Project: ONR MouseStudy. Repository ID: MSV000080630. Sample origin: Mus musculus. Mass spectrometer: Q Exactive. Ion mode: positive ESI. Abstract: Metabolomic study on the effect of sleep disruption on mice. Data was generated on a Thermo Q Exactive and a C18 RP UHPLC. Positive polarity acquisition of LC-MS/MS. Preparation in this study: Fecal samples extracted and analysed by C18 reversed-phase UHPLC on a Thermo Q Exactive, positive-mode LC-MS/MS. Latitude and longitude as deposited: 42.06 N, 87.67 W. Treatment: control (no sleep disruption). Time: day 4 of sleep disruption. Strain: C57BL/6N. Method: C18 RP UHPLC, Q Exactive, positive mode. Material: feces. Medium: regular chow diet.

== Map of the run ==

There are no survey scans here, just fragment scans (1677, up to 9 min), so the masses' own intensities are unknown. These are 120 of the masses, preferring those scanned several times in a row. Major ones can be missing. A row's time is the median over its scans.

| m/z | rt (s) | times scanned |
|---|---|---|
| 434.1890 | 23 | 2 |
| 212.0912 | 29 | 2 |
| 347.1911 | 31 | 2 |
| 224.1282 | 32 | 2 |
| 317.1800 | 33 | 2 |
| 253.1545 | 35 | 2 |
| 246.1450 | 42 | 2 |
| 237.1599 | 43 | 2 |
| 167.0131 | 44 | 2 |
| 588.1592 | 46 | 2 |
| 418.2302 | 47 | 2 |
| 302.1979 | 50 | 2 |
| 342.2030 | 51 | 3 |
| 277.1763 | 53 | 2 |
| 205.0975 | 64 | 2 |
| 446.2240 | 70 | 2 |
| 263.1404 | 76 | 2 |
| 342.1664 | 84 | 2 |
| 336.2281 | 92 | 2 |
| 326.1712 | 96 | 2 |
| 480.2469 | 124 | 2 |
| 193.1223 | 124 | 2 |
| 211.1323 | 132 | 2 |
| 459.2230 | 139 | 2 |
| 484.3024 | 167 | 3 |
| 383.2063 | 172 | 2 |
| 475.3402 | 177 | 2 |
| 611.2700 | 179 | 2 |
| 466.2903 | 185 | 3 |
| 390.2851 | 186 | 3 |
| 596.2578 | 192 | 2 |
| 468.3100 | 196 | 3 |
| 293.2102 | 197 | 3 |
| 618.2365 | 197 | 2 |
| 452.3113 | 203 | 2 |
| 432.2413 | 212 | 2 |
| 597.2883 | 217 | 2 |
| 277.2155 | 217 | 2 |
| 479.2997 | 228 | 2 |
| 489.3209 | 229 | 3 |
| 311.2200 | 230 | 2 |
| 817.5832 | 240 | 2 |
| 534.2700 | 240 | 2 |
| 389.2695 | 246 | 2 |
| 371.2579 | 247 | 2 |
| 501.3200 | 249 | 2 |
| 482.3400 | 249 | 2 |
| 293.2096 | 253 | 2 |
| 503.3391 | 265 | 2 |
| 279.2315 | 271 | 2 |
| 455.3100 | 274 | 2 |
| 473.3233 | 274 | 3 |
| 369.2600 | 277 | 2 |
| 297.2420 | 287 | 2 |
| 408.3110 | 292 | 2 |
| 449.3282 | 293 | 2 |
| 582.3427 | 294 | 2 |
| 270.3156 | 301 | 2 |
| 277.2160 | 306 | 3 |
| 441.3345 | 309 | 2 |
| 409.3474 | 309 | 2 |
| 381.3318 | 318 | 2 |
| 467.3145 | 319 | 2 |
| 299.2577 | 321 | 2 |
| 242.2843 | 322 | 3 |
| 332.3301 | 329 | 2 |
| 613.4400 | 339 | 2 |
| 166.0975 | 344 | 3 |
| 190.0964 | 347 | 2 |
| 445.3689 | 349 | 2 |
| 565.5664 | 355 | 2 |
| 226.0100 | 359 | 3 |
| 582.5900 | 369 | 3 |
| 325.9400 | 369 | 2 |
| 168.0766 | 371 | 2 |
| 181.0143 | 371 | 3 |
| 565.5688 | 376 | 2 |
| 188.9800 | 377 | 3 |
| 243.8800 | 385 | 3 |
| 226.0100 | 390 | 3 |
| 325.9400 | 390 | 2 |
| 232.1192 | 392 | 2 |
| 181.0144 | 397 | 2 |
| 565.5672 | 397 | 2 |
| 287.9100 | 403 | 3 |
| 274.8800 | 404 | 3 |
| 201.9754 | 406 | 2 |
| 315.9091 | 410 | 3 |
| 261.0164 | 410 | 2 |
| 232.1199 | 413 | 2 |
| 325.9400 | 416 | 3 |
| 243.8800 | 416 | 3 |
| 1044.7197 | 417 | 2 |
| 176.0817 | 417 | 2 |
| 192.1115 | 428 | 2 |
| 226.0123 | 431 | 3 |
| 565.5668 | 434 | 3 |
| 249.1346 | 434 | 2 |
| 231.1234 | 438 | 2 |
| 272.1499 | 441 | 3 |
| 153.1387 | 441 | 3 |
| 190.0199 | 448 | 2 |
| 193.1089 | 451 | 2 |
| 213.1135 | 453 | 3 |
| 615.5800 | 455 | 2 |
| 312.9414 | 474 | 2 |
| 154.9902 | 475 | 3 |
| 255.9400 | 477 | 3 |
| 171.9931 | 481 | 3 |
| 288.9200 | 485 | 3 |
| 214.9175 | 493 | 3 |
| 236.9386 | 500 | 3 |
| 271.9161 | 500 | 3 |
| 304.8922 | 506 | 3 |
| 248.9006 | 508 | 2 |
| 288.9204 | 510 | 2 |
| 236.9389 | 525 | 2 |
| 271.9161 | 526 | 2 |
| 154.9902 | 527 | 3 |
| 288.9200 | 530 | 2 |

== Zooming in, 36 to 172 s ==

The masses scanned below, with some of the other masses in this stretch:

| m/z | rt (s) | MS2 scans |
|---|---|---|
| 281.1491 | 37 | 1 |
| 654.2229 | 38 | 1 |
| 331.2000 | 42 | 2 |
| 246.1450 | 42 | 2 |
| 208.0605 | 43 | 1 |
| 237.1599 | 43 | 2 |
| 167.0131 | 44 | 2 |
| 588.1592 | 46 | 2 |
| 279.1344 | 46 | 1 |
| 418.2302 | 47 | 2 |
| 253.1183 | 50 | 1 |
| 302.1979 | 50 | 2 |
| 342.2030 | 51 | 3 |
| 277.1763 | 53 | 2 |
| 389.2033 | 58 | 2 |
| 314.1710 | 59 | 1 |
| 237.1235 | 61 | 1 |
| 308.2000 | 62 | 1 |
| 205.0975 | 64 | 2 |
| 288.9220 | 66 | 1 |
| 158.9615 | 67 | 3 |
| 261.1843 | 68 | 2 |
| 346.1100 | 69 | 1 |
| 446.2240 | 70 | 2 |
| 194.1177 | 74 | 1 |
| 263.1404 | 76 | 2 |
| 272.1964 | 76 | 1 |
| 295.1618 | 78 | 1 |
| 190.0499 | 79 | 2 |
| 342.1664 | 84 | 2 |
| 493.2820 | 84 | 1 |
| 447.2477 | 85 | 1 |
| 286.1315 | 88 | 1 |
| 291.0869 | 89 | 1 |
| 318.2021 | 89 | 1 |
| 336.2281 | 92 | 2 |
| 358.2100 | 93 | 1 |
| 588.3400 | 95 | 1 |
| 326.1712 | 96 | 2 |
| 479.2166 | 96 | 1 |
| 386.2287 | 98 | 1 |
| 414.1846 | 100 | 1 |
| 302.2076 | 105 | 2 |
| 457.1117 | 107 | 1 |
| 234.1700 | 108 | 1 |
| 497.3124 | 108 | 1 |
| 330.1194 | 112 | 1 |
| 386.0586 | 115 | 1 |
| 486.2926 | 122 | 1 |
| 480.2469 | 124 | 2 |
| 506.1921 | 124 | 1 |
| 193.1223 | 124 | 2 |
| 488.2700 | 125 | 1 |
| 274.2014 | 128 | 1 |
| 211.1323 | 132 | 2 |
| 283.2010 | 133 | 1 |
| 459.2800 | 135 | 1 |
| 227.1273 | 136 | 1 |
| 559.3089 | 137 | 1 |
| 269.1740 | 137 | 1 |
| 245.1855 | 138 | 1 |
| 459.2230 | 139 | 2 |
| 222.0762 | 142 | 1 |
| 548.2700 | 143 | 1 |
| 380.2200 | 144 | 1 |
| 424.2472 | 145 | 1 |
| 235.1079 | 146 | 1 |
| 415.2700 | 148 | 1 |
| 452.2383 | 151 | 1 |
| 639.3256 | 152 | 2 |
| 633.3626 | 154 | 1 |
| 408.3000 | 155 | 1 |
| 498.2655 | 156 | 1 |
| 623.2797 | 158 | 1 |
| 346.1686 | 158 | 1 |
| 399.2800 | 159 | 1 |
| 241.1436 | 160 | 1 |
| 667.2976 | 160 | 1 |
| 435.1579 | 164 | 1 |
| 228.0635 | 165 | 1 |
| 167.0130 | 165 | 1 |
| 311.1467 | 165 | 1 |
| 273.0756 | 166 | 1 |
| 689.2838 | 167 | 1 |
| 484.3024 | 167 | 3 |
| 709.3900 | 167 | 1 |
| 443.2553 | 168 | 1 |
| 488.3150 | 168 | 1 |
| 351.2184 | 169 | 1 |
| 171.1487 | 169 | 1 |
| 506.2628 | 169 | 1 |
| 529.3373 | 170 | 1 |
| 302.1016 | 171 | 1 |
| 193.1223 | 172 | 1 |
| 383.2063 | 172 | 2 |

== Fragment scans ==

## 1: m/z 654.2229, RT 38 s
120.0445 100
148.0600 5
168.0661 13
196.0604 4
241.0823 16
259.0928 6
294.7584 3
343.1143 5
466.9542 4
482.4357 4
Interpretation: Ion C27H36N5O14+, likely [M+H]+ of C27H35N5O14; structure open. Confidence 0.93.
Candidates for C27H35N5O14 [M+H]+, with the chance of each: Nc1ccc(C(=O)NC(CCC(=O)NC(CCC(=O)NC(CCC(=O)NC(CCC(=O)O)C(=O)O)C(=O)O)C(=O)O)C(=O)O)cc1 (in silico) (22%) | not listed (78%)
Peak formulas, by exact mass: 120.0445 C7H6NO+ | 148.0600 C5H10NO4+ | 168.0661 C8H10NO3+ | 241.0823 C10H13N2O5+ | 259.0928 C10H15N2O6+

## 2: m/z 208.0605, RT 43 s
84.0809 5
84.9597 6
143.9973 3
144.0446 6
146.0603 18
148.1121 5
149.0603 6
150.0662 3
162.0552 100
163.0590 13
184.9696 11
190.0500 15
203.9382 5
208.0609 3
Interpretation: Ion C10H10NO4+, likely [M+H]+ of C10H9NO4; structure open. Confidence 0.87.
Peak formulas, by exact mass: 144.0446 C9H6NO+ (loss of CH2O2 + H2O) | 146.0603 C9H8NO+ (loss of CH2O3) | 149.0603 C9H9O2+ (loss of CHNO2) | 162.0552 C9H8NO2+ (loss of CH2O2) | 190.0500 C10H8NO3+ (loss of H2O) | 208.0609 C10H10NO4+ precursor

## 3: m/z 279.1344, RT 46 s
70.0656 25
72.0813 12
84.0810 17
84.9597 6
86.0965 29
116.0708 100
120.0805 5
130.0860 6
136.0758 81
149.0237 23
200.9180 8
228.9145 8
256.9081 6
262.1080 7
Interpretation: Ion C14H19N2O4+, likely [M+H]+ of C14H18N2O4; structure open. Confidence 0.97. Likely class: Carboxylic acids and derivatives.
Peak formulas, by exact mass: 70.0656 C4H8N+ | 72.0813 C4H10N+ | 84.0810 C5H10N+ | 86.0965 C5H12N+ | 116.0708 C5H10NO2+ | 120.0805 C8H10N+ | 130.0860 C6H12NO2+ | 136.0758 C8H10NO+ | 149.0237 C8H5O3+ | 262.1080 C14H16NO4+ (loss of NH3)

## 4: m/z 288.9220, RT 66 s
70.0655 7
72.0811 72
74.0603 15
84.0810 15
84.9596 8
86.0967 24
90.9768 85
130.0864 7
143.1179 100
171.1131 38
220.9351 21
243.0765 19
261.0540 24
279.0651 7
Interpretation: Reads as inorganic or metal-containing ion. A better scan would help confirm this. Confidence 0.78.

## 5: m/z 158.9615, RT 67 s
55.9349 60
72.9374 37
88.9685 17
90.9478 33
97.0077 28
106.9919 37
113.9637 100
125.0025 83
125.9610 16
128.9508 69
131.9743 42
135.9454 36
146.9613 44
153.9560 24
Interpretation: Reads as salt cluster ion. Confidence 0.80.

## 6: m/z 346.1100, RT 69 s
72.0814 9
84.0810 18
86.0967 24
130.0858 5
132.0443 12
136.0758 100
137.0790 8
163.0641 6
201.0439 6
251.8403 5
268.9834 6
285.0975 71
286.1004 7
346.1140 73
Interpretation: By mass alone: 86.0967 C5H12N+, 84.0810 C5H10N+, 72.0814 C4H10N+. Often a marker: 86.0967 (leucine or isoleucine immonium), 84.0810 (lysine or pipecolate immonium); isomers are possible.

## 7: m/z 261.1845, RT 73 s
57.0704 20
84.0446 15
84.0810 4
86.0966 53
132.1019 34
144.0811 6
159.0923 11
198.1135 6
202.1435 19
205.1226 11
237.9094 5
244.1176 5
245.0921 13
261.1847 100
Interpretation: Mass differences fit C4H8 to 205.1226. By mass alone: 86.0966 C5H12N+, 84.0810 C5H10N+, 57.0704 C4H9+. Often a marker: 86.0966 (leucine or isoleucine immonium); isomers are possible.

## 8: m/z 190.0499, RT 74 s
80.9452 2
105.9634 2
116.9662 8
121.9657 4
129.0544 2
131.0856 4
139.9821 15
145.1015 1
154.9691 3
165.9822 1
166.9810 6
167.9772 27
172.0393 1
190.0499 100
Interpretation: Tentative composition C10H8NO3+.

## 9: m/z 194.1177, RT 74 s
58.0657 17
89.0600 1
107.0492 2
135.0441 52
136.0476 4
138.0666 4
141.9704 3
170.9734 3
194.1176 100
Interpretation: Ion C11H16NO2+, likely [M]+ of C11H16NO2; structure open. Confidence 0.86.
Candidates for C11H16NO2 [M]+, with the chance of each: (4-carboxyphenyl)methyl-trimethylazanium, C[N+](C)(C)Cc1ccc(C(=O)O)cc1 (56%) | (3-carboxyphenyl)methyl-trimethylazanium, C[N+](C)(C)Cc1cccc(C(=O)O)c1 (6%) | not listed (38%)
Peak formulas, by exact mass: 58.0657 C3H8N+ | 107.0492 C7H7O+ (loss of C4H9NO) | 135.0441 C8H7O2+ (loss of C3H9N) | 194.1176 C11H16NO2+ precursor

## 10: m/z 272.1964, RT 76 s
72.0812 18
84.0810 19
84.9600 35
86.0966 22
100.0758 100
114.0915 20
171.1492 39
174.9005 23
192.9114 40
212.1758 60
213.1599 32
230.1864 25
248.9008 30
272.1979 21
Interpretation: Tentatively N-[4-[3-acetamidopropyl(acetyl)amino]butyl]acetamide, CC(=O)NCCCCN(CCCNC(C)=O)C(C)=O (C13H25N3O3, [M+H]+). Confidence 0.55. Likely class: Carboxylic acids and derivatives.
Candidates for C13H25N3O3 [M+H]+, with the chance of each: N-[4-[3-acetamidopropyl(acetyl)amino]butyl]acetamide, CC(=O)NCCCCN(CCCNC(C)=O)C(C)=O (55%) | not listed (45%)
Peak formulas, by exact mass: 72.0812 C4H10N+ | 84.0810 C5H10N+ | 86.0966 C5H12N+ | 100.0758 C5H10NO+ | 114.0915 C6H12NO+ | 171.1492 C9H19N2O+ | 212.1758 C11H22N3O+ (loss of C2H4O2) | 213.1599 C11H21N2O2+ (loss of C2H5NO) | 230.1864 C11H24N3O2+ (loss of C2H2O) | 272.1979 C13H26N3O3+ precursor

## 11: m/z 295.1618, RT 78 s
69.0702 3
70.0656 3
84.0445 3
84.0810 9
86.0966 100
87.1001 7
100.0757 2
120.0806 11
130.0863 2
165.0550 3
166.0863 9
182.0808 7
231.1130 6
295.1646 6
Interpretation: By mass alone: 86.0966 C5H12N+, 84.0810 C5H10N+. Often a marker: 86.0966 (leucine or isoleucine immonium); isomers are possible.

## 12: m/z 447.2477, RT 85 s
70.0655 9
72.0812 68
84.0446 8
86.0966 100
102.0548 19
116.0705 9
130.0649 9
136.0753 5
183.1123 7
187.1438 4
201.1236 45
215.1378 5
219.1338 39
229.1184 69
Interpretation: Ion C19H35N4O8+, likely [M+H]+ of C19H34N4O8; structure open. Confidence 0.99. Likely class: Polypeptides.
Candidates for C19H34N4O8 [M+H]+, with the chance of each: CCC(C)C(NC(=O)C(CCC(=O)O)NC(=O)C(N)C(C)C)C(=O)NC(CO)C(=O)O (in silico) (16%) | not listed (84%)
Peak formulas, by exact mass: 70.0655 C4H8N+ | 72.0812 C4H10N+ | 84.0446 C4H6NO+ | 86.0966 C5H12N+ | 102.0548 C4H8NO2+ | 116.0705 C5H10NO2+ | 130.0649 C9H8N+ | 136.0753 C8H10NO+ | 183.1123 C9H15N2O2+ | 187.1438 C9H19N2O2+ | 201.1236 C9H17N2O3+ | 215.1378 C10H19N2O3+ | 219.1338 C9H19N2O4+ | 229.1184 C10H17N2O4+

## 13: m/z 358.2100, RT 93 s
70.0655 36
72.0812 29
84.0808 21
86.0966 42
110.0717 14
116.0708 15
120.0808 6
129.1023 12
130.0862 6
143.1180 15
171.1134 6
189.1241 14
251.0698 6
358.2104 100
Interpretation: Ion C18H29N3NaO3+, likely [M+Na]+ of C18H29N3O3; structure open. This ion alone may not settle the call. Confidence 0.74.
Peak formulas, by exact mass: 70.0655 C4H8N+ | 72.0812 C4H10N+ | 84.0808 C5H10N+ | 86.0966 C5H12N+ | 110.0717 C5H8N3+ | 116.0708 C5H10NO2+ | 120.0808 C8H10N+ | 129.1023 C6H13N2O+ | 130.0862 C6H12NO2+ | 143.1180 C7H15N2O+ | 358.2104 C18H29N3NaO3+ precursor

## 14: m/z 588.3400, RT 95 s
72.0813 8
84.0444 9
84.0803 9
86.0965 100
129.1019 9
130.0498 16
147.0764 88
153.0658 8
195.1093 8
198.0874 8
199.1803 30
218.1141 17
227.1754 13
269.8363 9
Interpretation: Composition C25H46N7O9+; not identified further. Confidence 0.92.
Peak formulas, by exact mass: 72.0813 C4H10N+ | 84.0444 C4H6NO+ | 84.0803 C5H10N+ | 86.0965 C5H12N+ | 129.1019 C6H13N2O+ | 130.0498 C5H8NO3+ | 147.0764 C5H11N2O3+ | 153.0658 C7H9N2O2+ | 195.1093 C5H15N4O4+ | 198.0874 C8H12N3O3+ | 199.1803 C11H23N2O+ | 227.1754 C12H23N2O2+

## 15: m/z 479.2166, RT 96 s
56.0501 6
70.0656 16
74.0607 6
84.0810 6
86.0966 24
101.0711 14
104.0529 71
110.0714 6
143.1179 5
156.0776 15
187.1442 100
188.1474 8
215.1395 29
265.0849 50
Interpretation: Ion C19H35N4O8S+, likely [M+H]+ of C19H34N4O8S; structure open. Confidence 0.98.
Peak formulas, by exact mass: 56.0501 C3H6N+ | 70.0656 C4H8N+ | 74.0607 C3H8NO+ | 84.0810 C5H10N+ | 86.0966 C5H12N+ | 101.0711 C4H9N2O+ | 104.0529 C4H10NS+ | 110.0714 C5H8N3+ | 143.1179 C7H15N2O+ | 156.0776 C6H10N3O2+ | 187.1442 C9H19N2O2+ | 215.1395 C10H19N2O3+ | 265.0849 C9H17N2O5S+

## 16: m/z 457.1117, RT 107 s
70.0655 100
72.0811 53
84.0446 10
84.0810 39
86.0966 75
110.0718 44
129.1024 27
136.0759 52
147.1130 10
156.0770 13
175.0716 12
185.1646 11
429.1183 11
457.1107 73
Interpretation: Mass differences fit CO to 429.1183. By mass alone: 86.0966 C5H12N+, 84.0810 C5H10N+, 84.0446 C4H6NO+, 72.0811 C4H10N+, 70.0655 C4H8N+. Often a marker: 84.0810 (lysine or pipecolate immonium), 70.0655 (proline immonium); isomers are possible. Candidate ion formulas, none certain: C17H22N4O9P+, score 0.19; C15H25N2O12S+, score 0.11.

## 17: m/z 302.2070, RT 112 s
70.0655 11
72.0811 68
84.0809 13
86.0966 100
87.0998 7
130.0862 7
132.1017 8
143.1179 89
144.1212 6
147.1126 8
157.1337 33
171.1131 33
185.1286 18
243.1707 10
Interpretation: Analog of Gly-Ile (CCC(C)C(NC(=O)CN)C(=O)O); mass difference +113.0841, +C6H11NO. Ion C14H28N3O4+, neutral C14H27N3O4. The scaffold is a hypothesis.
Peak formulas, by exact mass: 70.0655 C4H8N+ | 72.0811 C4H10N+ | 84.0809 C5H10N+ | 86.0966 C5H12N+ | 130.0862 C6H12NO2+ | 132.1017 C6H14NO2+ | 143.1179 C7H15N2O+ | 147.1126 C6H15N2O2+ | 171.1131 C8H15N2O2+ | 243.1707 C12H23N2O3+ (loss of C2H5NO)

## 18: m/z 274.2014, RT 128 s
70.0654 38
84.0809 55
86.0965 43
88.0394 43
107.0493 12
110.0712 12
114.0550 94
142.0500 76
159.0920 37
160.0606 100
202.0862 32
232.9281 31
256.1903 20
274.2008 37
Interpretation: Tentative composition C14H28NO4+. Confidence 0.69. Likely class: Carboxylic acids and derivatives.
Peak formulas, by exact mass: 70.0654 C4H8N+ | 84.0809 C5H10N+ | 86.0965 C5H12N+ | 88.0394 C3H6NO2+ | 107.0493 C7H7O+ | 114.0550 C5H8NO2+ | 142.0500 C6H8NO3+ | 160.0606 C6H10NO4+ | 256.1903 C14H26NO3+ (loss of H2O) | 274.2008 C14H28NO4+ precursor

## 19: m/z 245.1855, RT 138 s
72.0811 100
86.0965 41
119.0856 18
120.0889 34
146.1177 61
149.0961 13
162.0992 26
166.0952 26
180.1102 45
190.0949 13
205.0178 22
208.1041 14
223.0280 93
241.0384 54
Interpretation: Ion C12H25N2O3+, likely [M+H]+ of C12H24N2O3; structure open. Confidence 0.79. Likely class: Carboxylic acids and derivatives.
Peak formulas, by exact mass: 72.0811 C4H10N+ | 86.0965 C5H12N+ | 119.0856 C9H11+ | 146.1177 C7H16NO2+ (loss of C5H9NO) | 149.0961 C10H13O+

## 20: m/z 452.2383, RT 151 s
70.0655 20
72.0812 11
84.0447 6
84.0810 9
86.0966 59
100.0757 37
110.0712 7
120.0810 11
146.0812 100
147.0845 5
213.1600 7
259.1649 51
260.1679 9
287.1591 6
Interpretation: Ion C22H34N3O7+, likely [M+H]+ of C22H33N3O7; structure open. Confidence 0.88. Likely class: Carboxylic acids and derivatives.
Peak formulas, by exact mass: 70.0655 C4H8N+ | 72.0812 C4H10N+ | 84.0447 C4H6NO+ | 84.0810 C5H10N+ | 86.0966 C5H12N+ | 100.0757 C5H10NO+ | 110.0712 C5H8N3+ | 120.0810 C8H10N+ | 146.0812 C6H12NO3+ | 213.1600 C11H21N2O2+ | 259.1649 C12H23N2O4+ | 287.1591 C13H23N2O5+

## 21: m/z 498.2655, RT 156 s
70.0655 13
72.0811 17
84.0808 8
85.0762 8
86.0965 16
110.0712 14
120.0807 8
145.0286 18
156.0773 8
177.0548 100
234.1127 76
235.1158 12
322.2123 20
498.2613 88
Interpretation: By mass alone: 120.0807 C8H10N+, 86.0965 C5H12N+, 85.0762 C4H9N2+, 84.0808 C5H10N+, 72.0811 C4H10N+, 70.0655 C4H8N+. Often a marker: 86.0965 (leucine or isoleucine immonium); isomers are possible.

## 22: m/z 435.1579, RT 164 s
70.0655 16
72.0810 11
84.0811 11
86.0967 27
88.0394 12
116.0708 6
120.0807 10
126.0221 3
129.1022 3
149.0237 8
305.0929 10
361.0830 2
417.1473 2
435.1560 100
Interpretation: Ion C19H28N2NaO6S+, likely [M+Na]+ of C19H28N2O6S; structure open. A better scan would help confirm this. Confidence 0.78.
Candidates for C19H28N2O6S [M+Na]+, with the chance of each: CC(C)(CO)C(O)C(=O)NCCC(=O)NCCSC(=O)C(O)c1ccccc1 (in silico) (12%) | CC(C)(CO)C(O)C(=O)NCCC(=O)NCCSC(=O)Cc1ccc(O)cc1 (in silico) (3%) | not listed (85%)
Peak formulas, by exact mass: 70.0655 C4H8N+ | 72.0810 C4H10N+ | 84.0811 C5H10N+ | 86.0967 C5H12N+ | 88.0394 C3H6NO2+ | 116.0708 C5H10NO2+ | 120.0807 C8H10N+ | 126.0221 C2H8NO3S+ | 129.1022 C6H13N2O+ | 149.0237 C8H5O3+ | 305.0929 C13H18N2NaO3S+ | 361.0830 C15H18N2NaO5S+ (loss of C4H10O) | 417.1473 C19H26N2NaO5S+ (loss of H2O) | 435.1560 C19H28N2NaO6S+ precursor

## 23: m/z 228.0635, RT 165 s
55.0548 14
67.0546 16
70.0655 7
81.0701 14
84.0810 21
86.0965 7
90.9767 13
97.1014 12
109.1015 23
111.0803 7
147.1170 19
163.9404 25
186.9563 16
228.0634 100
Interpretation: Composition C11H11NNaO3+; not identified further. This ion alone may not settle the call.

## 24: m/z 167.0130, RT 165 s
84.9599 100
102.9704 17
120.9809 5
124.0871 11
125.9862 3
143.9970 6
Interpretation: Reads as inorganic or metal-containing ion. Confidence 0.80.

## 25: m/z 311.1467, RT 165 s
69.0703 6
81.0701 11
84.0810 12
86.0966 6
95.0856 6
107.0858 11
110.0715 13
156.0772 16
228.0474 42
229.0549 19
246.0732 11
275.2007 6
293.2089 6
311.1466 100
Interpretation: By mass alone: 107.0858 C8H11+, 95.0856 C7H11+, 86.0966 C5H12N+, 84.0810 C5H10N+, 81.0701 C6H9+, 69.0703 C5H9+. Often a marker: 84.0810 (lysine or pipecolate immonium); isomers are possible.

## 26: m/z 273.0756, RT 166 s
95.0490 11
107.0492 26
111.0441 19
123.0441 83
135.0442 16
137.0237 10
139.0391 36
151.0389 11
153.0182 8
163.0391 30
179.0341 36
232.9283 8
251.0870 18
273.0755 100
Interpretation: Tentatively BIDD:ER0071, O=C1c2c(O)cc(O)cc2OCC1c1ccc(O)cc1 or a related isomer (C15H12O5, [M+H]+). Confidence 0.51.
Candidates for C15H12O5 [M+H]+, with the chance of each: BIDD:ER0071, O=C1c2c(O)cc(O)cc2OCC1c1ccc(O)cc1 (27%) | 6-Hydroxydihydrodaidzein, O=C1c2cc(O)c(O)cc2OCC1c1ccc(O)cc1 (23%) | 7,8-dihydroxy-3-(4-hydroxyphenyl)-3,4-dihydrochromen-2-one, O=C1Oc2c(ccc(O)c2O)CC1c1ccc(O)cc1 (7%) | 8-Hydroxydihydrodaidzein, O=C1c2ccc(O)c(O)c2OCC1c1ccc(O)cc1 (5%) | not listed (38%)
Peak formulas, by exact mass: 95.0490 C6H7O+ | 107.0492 C7H7O+ | 111.0441 C6H7O2+ | 123.0441 C7H7O2+ | 135.0442 C8H7O2+ | 137.0237 C7H5O3+ | 139.0391 C7H7O3+ | 151.0389 C8H7O3+ | 153.0182 C7H5O4+ | 163.0391 C9H7O3+ | 179.0341 C9H7O4+ (loss of C6H6O) | 273.0755 C15H13O5+ precursor

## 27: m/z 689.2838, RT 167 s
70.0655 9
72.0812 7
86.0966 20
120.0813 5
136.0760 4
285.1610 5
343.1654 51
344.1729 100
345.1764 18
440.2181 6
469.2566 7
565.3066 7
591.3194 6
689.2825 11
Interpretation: By mass alone: 86.0966 C5H12N+, 72.0812 C4H10N+, 70.0655 C4H8N+. Often a marker: 86.0966 (leucine or isoleucine immonium); isomers are possible.

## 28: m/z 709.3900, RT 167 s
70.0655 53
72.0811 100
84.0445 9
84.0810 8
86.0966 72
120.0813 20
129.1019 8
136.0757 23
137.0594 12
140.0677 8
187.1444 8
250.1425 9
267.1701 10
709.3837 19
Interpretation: By mass alone: 120.0813 C8H10N+, 86.0966 C5H12N+, 84.0810 C5H10N+, 84.0445 C4H6NO+, 72.0811 C4H10N+, 70.0655 C4H8N+. Often a marker: 120.0813 (phenylalanine immonium), 86.0966 (leucine or isoleucine immonium), 70.0655 (proline immonium); isomers are possible.

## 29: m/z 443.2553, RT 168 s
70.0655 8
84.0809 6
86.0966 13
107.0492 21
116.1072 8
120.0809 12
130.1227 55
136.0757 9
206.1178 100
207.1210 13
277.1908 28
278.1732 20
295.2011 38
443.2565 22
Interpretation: Ion C25H35N2O5+, likely [M+H]+ of C25H34N2O5; structure open. Confidence 0.81.
Candidates for C25H34N2O5 [M+H]+, with the chance of each: O=C(CCc1ccc(O)cc1)NCCCN(CCCCO)C(=O)CCc1ccc(O)cc1 (in silico) (18%) | not listed (82%)
Peak formulas, by exact mass: 70.0655 C4H8N+ | 84.0809 C5H10N+ | 86.0966 C5H12N+ | 107.0492 C7H7O+ | 116.1072 C6H14NO+ | 120.0809 C8H10N+ | 130.1227 C7H16NO+ | 136.0757 C8H10NO+ | 206.1178 C12H16NO2+ | 277.1908 C16H25N2O2+ | 278.1732 C16H24NO3+ | 295.2011 C16H27N2O3+ | 443.2565 C25H35N2O5+ precursor

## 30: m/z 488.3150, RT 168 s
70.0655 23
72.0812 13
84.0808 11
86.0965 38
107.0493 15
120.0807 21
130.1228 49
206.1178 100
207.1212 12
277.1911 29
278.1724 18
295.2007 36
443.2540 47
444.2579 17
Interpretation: By mass alone: 120.0807 C8H10N+, 86.0965 C5H12N+, 84.0808 C5H10N+, 72.0812 C4H10N+, 70.0655 C4H8N+. Often a marker: 120.0807 (phenylalanine immonium), 86.0965 (leucine or isoleucine immonium), 70.0655 (proline immonium); isomers are possible.

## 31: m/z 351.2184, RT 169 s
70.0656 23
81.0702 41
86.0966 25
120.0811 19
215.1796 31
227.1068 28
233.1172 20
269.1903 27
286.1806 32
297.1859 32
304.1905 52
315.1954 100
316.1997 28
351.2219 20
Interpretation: Mass differences fit 3 H2O to 297.1859. By mass alone: 120.0811 C8H10N+, 86.0966 C5H12N+, 81.0702 C6H9+, 70.0656 C4H8N+. Often a marker: 120.0811 (phenylalanine immonium), 86.0966 (leucine or isoleucine immonium), 70.0656 (proline immonium); isomers are possible.

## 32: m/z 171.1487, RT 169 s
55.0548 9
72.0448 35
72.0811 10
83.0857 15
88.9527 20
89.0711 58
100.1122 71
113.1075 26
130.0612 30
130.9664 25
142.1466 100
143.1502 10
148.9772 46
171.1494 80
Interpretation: Ion C9H19N2O+, likely [M+H]+ of C9H18N2O; structure open. Confidence 0.89.
Candidates for C9H18N2O [M+H]+, with the chance of each: 3-Cyclohexyl-1,1-dimethylurea, CN(C)C(=O)NC1CCCCC1 (32%) | 1-Cyclohexyl-3-ethylurea, CCNC(=O)NC1CCCCC1 (4%) | not listed (64%)
Peak formulas, by exact mass: 55.0548 C4H7+ | 72.0448 C3H6NO+ (loss of C6H13N) | 72.0811 C4H10N+ (loss of C5H9NO) | 83.0857 C6H11+ (loss of C3H8N2O) | 89.0711 C3H9N2O+ (loss of C6H10) | 100.1122 C6H14N+ (loss of C3H5NO) | 113.1075 C6H13N2+ (loss of C3H6O) | 171.1494 C9H19N2O+ precursor

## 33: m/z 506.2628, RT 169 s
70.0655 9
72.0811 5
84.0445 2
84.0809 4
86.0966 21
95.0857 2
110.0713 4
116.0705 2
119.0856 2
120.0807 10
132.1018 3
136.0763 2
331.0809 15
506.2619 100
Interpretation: Ion C24H41KN3O6+, likely [M+K]+ of C24H41N3O6; structure open. This ion alone may not settle the call. Confidence 0.82.
Peak formulas, by exact mass: 70.0655 C4H8N+ | 72.0811 C4H10N+ | 84.0445 C4H6NO+ | 84.0809 C5H10N+ | 86.0966 C5H12N+ | 95.0857 C7H11+ | 110.0713 C5H8N3+ | 116.0705 C5H10NO2+ | 119.0856 C9H11+ | 120.0807 C8H10N+ | 132.1018 C6H14NO2+ | 136.0763 C8H10NO+ | 331.0809 C15H18KNO5+• | 506.2619 C24H41KN3O6+ precursor

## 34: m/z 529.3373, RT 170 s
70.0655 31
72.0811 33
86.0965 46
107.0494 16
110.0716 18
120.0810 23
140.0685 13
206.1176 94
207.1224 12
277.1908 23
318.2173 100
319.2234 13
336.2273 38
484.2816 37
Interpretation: Mass differences fit C2H7N to 484.2816. By mass alone: 120.0810 C8H10N+, 86.0965 C5H12N+, 72.0811 C4H10N+, 70.0655 C4H8N+. Often a marker: 120.0810 (phenylalanine immonium), 86.0965 (leucine or isoleucine immonium), 70.0655 (proline immonium); isomers are possible.

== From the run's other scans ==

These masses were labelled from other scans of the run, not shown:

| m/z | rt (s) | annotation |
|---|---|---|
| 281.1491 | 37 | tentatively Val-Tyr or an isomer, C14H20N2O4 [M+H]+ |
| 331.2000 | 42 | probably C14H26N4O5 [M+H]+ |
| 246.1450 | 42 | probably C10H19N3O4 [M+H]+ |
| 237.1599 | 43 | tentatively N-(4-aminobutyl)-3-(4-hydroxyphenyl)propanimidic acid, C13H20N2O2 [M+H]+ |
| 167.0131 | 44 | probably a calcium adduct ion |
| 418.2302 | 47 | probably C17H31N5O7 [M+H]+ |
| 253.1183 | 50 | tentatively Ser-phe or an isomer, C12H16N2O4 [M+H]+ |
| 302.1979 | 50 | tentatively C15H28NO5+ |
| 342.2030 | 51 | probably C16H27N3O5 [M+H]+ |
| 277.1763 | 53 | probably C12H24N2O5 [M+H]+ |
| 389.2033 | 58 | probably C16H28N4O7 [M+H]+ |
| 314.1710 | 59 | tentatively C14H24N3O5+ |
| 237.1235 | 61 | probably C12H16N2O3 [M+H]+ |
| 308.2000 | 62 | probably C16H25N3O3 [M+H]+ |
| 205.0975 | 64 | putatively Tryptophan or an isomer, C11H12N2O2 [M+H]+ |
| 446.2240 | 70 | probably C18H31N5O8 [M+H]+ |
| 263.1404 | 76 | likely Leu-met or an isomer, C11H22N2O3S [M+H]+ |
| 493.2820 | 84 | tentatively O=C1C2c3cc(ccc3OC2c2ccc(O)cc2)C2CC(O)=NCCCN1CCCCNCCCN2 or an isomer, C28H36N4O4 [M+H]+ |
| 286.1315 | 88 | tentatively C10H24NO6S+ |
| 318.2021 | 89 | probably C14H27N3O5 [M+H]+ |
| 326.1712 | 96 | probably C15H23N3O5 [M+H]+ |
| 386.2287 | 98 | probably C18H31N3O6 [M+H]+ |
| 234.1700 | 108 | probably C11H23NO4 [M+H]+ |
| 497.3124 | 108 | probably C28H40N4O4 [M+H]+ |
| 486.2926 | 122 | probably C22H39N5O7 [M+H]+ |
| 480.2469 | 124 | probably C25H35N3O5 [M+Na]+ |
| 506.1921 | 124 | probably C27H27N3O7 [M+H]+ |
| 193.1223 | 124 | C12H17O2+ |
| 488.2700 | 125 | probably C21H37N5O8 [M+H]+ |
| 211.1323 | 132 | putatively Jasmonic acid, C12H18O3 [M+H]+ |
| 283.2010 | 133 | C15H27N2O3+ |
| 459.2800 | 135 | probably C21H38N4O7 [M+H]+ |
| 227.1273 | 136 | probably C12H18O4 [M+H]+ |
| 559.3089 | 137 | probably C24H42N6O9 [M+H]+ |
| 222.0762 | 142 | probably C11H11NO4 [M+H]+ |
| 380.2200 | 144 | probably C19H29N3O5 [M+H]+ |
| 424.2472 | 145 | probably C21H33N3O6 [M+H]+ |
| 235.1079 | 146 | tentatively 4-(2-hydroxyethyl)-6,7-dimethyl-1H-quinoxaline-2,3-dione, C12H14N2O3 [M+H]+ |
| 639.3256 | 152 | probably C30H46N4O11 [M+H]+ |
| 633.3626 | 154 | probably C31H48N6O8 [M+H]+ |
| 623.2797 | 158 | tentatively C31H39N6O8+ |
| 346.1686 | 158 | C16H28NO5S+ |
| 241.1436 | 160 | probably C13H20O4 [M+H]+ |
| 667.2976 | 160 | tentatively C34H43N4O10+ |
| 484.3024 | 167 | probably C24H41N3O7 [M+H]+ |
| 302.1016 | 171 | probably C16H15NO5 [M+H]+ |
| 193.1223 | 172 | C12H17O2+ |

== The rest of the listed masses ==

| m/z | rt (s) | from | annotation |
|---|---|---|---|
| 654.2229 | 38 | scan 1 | probably C27H35N5O14 [M+H]+ |
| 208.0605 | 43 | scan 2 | probably C10H9NO4 [M+H]+ |
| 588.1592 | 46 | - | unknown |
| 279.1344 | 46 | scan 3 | probably C14H18N2O4 [M+H]+ |
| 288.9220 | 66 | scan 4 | probably an inorganic or metal-containing ion |
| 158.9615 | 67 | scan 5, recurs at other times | probably a salt cluster ion (perhaps background, or a peak's tail) |
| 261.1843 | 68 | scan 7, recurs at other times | unknown (perhaps background, or a peak's tail) |
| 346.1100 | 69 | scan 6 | unknown |
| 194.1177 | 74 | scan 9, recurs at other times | probably C11H16NO2 [M]+ (perhaps background, or a peak's tail) |
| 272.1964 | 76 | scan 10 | tentatively N-[4-[3-acetamidopropyl(acetyl)amino]butyl]acetamide, C13H25N3O3 [M+H]+ |
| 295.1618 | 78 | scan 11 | unknown |
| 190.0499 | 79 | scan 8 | tentatively C10H8NO3+ |
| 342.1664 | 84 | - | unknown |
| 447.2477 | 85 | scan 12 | probably C19H34N4O8 [M+H]+ |
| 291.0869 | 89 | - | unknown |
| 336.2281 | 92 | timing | probably [M+H]+ of the molecule that gives 358.2100 (C18H29N3O3) |
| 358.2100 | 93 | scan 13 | probably C18H29N3O3 [M+Na]+ |
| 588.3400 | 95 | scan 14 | C25H46N7O9+ |
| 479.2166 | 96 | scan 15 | probably C19H34N4O8S [M+H]+ |
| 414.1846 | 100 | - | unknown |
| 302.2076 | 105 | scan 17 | C14H28N3O4+ |
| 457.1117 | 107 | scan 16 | unknown |
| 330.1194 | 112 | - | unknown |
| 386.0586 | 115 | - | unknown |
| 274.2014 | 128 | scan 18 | tentatively C14H28NO4+ |
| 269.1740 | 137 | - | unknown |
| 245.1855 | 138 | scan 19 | probably C12H24N2O3 [M+H]+ |
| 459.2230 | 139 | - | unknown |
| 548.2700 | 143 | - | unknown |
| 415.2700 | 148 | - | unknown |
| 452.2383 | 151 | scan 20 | probably C22H33N3O7 [M+H]+ |
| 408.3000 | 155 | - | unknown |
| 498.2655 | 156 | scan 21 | unknown |
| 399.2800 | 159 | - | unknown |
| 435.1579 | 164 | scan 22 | probably C19H28N2O6S [M+Na]+ |
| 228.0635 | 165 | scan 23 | probably C11H11NNaO3+ |
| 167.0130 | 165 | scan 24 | probably an inorganic or metal-containing ion |
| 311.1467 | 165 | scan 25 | unknown |
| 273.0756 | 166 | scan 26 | tentatively BIDD:ER0071 or an isomer, C15H12O5 [M+H]+ |
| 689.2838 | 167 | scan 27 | unknown |
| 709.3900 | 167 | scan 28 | unknown |
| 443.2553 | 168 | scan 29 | probably C25H34N2O5 [M+H]+ |
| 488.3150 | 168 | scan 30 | unknown |
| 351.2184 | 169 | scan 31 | unknown |
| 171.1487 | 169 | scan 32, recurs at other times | probably C9H18N2O [M+H]+ (perhaps background, or a peak's tail) |
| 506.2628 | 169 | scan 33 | probably C24H41N3O6 [M+K]+ |
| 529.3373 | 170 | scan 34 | unknown |
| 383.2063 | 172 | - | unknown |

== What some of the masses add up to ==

- At 93 s, 2 masses probably come from one molecule, C18H29N3O3: 358.2100 [M+Na]+ and 336.2281 [M+H]+.